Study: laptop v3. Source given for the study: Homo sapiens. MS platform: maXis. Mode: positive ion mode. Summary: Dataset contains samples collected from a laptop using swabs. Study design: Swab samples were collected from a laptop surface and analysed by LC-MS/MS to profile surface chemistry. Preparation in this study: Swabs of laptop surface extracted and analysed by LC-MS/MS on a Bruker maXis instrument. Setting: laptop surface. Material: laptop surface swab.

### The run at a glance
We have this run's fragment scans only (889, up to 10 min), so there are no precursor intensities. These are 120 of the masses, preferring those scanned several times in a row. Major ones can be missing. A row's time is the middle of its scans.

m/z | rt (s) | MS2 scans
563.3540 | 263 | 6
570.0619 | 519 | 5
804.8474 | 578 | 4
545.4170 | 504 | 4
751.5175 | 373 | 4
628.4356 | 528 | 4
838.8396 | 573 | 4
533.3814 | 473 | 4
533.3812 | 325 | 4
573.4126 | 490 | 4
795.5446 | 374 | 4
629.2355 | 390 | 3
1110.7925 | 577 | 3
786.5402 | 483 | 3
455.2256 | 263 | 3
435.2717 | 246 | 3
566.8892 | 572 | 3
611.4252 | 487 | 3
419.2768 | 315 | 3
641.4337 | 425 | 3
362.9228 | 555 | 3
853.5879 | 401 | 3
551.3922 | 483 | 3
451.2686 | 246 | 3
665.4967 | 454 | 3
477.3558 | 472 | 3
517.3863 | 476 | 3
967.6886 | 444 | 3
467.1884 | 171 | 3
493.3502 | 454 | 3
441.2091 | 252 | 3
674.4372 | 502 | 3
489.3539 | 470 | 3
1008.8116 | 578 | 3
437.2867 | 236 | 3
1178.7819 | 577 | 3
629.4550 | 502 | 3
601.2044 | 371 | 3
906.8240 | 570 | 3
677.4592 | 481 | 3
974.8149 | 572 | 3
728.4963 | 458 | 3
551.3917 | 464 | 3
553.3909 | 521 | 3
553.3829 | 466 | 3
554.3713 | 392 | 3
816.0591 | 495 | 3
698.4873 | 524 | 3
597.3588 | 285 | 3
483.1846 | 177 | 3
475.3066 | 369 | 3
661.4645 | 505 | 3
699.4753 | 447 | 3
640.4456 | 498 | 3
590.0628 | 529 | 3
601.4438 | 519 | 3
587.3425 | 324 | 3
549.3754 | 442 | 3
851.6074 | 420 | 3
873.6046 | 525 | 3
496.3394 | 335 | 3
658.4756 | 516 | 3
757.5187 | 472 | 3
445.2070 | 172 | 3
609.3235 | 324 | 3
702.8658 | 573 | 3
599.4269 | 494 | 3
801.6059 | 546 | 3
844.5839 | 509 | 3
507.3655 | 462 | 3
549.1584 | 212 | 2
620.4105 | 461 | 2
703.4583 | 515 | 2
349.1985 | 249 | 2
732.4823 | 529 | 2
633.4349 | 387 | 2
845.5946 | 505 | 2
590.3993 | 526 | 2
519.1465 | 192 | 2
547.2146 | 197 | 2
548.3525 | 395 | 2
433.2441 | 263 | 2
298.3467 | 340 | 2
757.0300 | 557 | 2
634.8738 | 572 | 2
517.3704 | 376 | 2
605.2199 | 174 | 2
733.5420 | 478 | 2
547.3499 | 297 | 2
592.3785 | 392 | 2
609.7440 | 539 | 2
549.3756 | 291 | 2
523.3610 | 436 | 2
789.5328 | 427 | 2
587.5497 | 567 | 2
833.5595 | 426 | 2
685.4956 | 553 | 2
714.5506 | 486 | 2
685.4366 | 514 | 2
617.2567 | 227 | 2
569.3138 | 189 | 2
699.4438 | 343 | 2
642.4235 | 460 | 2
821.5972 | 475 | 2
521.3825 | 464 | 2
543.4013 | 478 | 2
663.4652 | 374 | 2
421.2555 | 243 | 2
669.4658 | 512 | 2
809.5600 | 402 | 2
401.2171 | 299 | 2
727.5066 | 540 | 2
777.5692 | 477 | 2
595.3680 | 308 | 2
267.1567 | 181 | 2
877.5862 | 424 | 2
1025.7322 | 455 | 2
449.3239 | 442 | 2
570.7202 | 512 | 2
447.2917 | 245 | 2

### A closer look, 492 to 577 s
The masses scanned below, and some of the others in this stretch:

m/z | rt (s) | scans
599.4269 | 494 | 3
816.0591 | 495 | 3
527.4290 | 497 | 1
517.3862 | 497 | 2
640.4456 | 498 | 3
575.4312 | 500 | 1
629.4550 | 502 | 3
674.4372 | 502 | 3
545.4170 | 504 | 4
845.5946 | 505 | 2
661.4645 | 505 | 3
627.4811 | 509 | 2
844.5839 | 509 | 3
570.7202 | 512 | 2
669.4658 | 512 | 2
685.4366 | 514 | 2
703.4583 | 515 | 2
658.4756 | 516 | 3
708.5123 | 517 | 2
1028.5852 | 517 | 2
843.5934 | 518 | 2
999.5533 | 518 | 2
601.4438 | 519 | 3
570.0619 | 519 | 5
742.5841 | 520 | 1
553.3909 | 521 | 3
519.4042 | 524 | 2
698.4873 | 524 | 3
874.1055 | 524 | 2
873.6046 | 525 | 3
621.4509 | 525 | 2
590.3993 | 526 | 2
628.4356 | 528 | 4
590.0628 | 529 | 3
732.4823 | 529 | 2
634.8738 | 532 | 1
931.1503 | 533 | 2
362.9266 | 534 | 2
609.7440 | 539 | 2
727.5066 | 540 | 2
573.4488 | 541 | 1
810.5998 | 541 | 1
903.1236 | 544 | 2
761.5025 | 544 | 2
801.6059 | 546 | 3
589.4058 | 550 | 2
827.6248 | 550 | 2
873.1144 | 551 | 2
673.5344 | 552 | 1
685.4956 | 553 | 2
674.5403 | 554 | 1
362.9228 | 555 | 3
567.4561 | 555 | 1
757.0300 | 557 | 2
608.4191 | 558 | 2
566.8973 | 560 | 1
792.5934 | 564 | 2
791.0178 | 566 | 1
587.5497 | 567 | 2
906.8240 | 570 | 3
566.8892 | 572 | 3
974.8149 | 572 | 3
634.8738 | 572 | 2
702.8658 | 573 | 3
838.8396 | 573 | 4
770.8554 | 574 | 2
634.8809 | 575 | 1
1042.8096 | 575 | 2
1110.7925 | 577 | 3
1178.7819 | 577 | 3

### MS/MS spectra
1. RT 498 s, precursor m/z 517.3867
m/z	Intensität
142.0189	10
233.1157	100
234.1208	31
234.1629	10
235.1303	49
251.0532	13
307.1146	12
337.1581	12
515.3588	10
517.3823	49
C30H54NaO5+; most likely C30H54O5 as [M+Na]+. No structure assigned. This scan alone may not settle the call.
Annotated peaks: 517.3823 C30H54NaO5+ precursor | 235.1303 C12H20NaO3+

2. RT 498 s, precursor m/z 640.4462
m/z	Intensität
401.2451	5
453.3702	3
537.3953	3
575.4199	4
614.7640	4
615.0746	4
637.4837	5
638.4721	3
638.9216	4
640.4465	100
Ion formula probably C37H64NNaO4P+. This scan alone may not settle the call.

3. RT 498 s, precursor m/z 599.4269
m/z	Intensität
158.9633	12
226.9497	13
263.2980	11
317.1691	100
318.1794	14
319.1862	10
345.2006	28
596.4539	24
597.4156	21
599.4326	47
Ion formula probably C35H60NaO6+. Some main peaks are unassigned, so the spectrum may be mixed.

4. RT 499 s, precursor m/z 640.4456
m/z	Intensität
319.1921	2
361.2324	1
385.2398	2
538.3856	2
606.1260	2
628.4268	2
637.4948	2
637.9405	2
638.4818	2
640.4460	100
Ion formula probably C37H64NNaO4P+. This scan alone may not settle the call.

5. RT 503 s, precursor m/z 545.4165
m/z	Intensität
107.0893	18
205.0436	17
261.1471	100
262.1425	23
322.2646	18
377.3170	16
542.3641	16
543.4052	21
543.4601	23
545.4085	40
Ion formula probably C32H58NaO5+. This scan alone may not settle the call. Some main peaks are unassigned, so the spectrum may be mixed.

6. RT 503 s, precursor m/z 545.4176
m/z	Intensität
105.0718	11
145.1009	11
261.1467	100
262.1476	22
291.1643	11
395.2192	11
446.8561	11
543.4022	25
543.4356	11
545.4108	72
By mass alone: 145.1009 C11H13+.

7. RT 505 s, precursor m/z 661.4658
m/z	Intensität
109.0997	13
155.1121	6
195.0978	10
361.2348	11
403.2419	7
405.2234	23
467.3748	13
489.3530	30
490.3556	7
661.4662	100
Ion formula probably C37H66NaO8+.
Annotated peaks: 661.4662 C37H66NaO8+ precursor | 489.3530 C28H50NaO5+ | 467.3748 C28H51O5+ | 405.2234 C21H34NaO6+ | 195.0978 C9H16NaO3+
Possible structures for C37H66O8 [M+Na]+ (probability): 0.10 Bullatalicin, CCCCCCCCCCC(O)C1CCC(C(O)CCC(O)C2CCC(CCCCCCCC(O)CC3=CC(C)OC3=O)O2)O1 | 0.90 none of these

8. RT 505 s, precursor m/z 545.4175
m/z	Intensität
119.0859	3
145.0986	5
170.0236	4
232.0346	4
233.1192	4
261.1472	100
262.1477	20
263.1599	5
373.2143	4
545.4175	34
Ion formula probably C32H58NaO5+. This scan alone may not settle the call.
Annotated peaks: 545.4175 C32H58NaO5+ precursor | 263.1599 C14H24NaO3+

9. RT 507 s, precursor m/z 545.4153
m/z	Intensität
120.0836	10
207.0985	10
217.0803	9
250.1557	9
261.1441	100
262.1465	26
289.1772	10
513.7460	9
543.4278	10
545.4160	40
Ion formula probably C32H58NaO5+. This scan alone may not settle the call.

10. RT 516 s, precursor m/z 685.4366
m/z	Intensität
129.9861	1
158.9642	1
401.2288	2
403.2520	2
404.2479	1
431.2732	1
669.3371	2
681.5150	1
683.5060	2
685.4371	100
The ion is C42H63NaO4P+. This ion alone may not settle the call.

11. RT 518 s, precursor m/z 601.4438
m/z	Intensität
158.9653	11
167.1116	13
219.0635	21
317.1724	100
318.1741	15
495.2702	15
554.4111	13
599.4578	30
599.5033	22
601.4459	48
Ion formula probably C37H61O6+. This scan alone may not settle the call.

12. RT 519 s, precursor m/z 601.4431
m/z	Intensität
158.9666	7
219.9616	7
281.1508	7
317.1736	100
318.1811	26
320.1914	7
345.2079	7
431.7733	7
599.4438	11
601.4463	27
Ion formula probably C37H61O6+. This scan alone may not settle the call.
Annotated peaks: 345.2079 C21H29O4+ | 318.1811 C19H26O4+• | 317.1736 C19H25O4+

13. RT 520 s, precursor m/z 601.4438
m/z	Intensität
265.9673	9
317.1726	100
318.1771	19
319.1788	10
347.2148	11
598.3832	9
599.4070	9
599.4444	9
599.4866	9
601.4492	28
Ion formula probably C37H61O6+. This scan alone may not settle the call.
Annotated peaks: 317.1726 C19H25O4+

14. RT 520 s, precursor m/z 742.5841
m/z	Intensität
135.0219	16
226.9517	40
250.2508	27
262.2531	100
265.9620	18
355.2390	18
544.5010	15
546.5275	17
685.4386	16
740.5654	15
Probably HexCer 36:2;O3, C42H79NO9, as [M+H]+.

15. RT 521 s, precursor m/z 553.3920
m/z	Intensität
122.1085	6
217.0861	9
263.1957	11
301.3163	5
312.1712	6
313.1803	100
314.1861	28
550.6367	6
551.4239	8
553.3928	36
Ion formula probably C30H58NaO5S+. This scan alone may not settle the call.
Annotated peaks: 553.3928 C30H58NaO5S+ precursor | 313.1803 C15H30NaO3S+
Possible structures for C30H58O5S [M+Na]+ (probability): 0.24 Didodecyl 3,3'-sulphinylbispropionate, CCCCCCCCCCCCOC(=O)CC[S+]([O-])CCC(=O)OCCCCCCCCCCCC | 0.76 none of these

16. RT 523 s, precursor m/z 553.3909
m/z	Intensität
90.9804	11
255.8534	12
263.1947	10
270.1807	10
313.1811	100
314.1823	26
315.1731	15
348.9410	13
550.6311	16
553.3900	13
Ion formula probably C30H58NaO5S+. This scan alone may not settle the call.
Possible structures for C30H58O5S [M+Na]+ (probability): 0.24 Didodecyl 3,3'-sulphinylbispropionate, CCCCCCCCCCCCOC(=O)CC[S+]([O-])CCC(=O)OCCCCCCCCCCCC | 0.76 none of these

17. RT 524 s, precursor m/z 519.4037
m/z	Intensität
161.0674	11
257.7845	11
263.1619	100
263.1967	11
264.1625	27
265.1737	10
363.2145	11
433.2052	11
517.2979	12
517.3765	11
Ion formula probably C32H55O5+. This scan alone may not settle the call.

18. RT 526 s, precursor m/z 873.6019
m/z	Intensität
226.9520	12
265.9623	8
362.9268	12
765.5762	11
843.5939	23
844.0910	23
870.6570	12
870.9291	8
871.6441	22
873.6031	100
Precursor loses CH2O to 843.5939.

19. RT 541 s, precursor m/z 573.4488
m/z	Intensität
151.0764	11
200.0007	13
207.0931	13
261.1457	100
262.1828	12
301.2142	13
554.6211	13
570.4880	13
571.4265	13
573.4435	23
Ion formula probably C36H61O5+. This scan alone may not settle the call. Some main peaks are unassigned, so the spectrum may be mixed.

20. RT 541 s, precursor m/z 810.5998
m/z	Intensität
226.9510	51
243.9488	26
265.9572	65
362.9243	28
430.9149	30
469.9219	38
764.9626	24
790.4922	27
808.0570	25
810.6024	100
Ion formula probably C46H85NO8P+. Some main peaks are unassigned, so the spectrum may be mixed.

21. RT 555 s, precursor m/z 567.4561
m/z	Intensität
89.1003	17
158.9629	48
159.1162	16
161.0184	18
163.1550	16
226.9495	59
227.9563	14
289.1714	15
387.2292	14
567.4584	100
By mass alone: 163.1550 C6H19N4O+, 159.1162 C12H15+.

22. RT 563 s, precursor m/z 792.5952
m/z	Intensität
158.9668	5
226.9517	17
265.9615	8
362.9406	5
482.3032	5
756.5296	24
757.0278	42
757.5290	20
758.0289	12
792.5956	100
Ion formula probably C44H83NNaO9+. This ion alone may not settle the call. Some main peaks are unassigned, so the spectrum may be mixed.

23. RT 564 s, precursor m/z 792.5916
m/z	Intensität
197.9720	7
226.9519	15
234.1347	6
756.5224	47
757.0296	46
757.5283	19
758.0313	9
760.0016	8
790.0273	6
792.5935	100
Ion formula probably C44H83NNaO9+. This ion alone may not settle the call. Some main peaks are unassigned, so the spectrum may be mixed.

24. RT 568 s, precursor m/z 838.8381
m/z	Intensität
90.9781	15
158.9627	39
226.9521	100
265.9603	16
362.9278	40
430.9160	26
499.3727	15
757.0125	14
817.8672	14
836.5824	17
Likely salt cluster ion. This scan alone may not settle the call.

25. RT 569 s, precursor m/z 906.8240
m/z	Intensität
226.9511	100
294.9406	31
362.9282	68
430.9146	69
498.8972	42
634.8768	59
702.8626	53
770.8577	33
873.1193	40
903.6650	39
Likely salt cluster ion. This scan alone may not settle the call.

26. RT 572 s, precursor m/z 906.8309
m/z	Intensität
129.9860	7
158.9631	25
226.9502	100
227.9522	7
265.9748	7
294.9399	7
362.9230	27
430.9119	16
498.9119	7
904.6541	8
Likely salt cluster ion. This scan alone may not settle the call.

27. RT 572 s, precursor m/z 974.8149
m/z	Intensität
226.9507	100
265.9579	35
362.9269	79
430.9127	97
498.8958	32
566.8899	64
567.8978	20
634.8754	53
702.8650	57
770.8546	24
Ion formula probably C63H108NO6+. Some main peaks are unassigned, so the spectrum may be mixed.

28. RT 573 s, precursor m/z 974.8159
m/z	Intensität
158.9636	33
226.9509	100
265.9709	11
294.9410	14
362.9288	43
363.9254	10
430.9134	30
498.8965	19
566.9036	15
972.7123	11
Ion formula probably C63H108NO6+. Some main peaks are unassigned, so the spectrum may be mixed.

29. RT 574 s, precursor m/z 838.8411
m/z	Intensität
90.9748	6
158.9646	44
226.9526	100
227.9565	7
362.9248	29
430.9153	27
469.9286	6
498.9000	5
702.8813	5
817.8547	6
Likely salt cluster ion.

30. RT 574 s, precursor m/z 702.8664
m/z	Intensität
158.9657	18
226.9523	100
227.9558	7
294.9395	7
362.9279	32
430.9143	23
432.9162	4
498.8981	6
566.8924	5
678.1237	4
Likely salt cluster ion.

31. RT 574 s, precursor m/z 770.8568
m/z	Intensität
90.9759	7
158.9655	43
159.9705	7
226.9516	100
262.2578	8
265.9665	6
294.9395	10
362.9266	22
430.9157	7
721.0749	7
Reads as salt cluster ion (C11H7O18F6Na10+).

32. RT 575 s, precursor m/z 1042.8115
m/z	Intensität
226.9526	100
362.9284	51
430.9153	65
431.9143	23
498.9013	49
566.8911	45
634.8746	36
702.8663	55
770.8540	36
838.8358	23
Ion formula probably C64H109NNaO8+. This ion alone may not settle the call. Some main peaks are unassigned, so the spectrum may be mixed.

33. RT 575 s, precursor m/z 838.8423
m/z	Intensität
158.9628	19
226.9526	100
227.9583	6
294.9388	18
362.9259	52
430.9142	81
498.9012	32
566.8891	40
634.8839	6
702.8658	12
Likely salt cluster ion.

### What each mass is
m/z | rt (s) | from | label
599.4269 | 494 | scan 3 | tentatively C35H60NaO6+ (the spectrum may be mixed)
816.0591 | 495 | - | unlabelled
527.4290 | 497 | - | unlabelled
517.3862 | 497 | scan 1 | probably C30H54O5 [M+Na]+
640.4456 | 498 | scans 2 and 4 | tentatively C37H64NNaO4P+
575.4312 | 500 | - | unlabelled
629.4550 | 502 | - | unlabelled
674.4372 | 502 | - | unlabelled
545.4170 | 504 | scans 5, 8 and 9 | tentatively C32H58NaO5+ (the spectrum may be mixed)
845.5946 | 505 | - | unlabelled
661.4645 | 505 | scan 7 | tentatively C37H66NaO8+
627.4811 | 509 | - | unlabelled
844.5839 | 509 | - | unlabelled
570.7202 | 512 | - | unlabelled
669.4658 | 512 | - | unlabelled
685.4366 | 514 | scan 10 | probably C42H63NaO4P+
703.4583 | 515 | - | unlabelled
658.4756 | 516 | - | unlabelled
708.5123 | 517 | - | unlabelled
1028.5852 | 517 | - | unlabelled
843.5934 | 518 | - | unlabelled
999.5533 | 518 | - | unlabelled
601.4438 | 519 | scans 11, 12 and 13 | tentatively C37H61O6+
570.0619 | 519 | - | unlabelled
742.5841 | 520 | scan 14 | likely HexCer 36:2;O3, C42H79NO9 [M+H]+
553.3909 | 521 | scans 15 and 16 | tentatively C30H58NaO5S+
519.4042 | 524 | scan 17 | tentatively C32H55O5+
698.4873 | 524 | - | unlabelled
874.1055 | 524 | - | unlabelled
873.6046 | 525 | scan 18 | unlabelled
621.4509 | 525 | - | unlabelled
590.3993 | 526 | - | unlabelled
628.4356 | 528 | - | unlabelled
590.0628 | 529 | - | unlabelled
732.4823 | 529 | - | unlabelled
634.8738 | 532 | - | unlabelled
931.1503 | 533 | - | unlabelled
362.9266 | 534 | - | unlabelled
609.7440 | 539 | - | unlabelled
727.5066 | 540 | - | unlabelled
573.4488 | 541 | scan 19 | tentatively C36H61O5+ (the spectrum may be mixed)
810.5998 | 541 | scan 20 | tentatively C46H85NO8P+ (the spectrum may be mixed)
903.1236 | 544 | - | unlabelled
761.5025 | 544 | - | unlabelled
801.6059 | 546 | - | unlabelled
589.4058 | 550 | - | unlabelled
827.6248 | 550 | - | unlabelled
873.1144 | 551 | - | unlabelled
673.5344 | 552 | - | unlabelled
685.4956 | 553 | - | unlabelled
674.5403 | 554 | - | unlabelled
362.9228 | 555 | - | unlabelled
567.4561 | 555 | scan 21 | unlabelled
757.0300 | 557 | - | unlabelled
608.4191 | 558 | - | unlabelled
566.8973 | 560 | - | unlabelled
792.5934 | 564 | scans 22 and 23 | tentatively C44H83NNaO9+ (the spectrum may be mixed)
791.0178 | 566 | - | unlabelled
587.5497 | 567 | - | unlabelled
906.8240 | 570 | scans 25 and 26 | probably a salt cluster ion
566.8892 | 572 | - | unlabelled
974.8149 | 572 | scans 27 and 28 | tentatively C63H108NO6+ (the spectrum may be mixed)
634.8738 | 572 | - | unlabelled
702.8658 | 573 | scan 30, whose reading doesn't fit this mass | unlabelled
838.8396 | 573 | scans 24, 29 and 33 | probably a salt cluster ion
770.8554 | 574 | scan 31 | probably a salt cluster ion
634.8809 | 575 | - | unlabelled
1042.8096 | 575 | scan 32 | tentatively C64H109NNaO8+ (the spectrum may be mixed)
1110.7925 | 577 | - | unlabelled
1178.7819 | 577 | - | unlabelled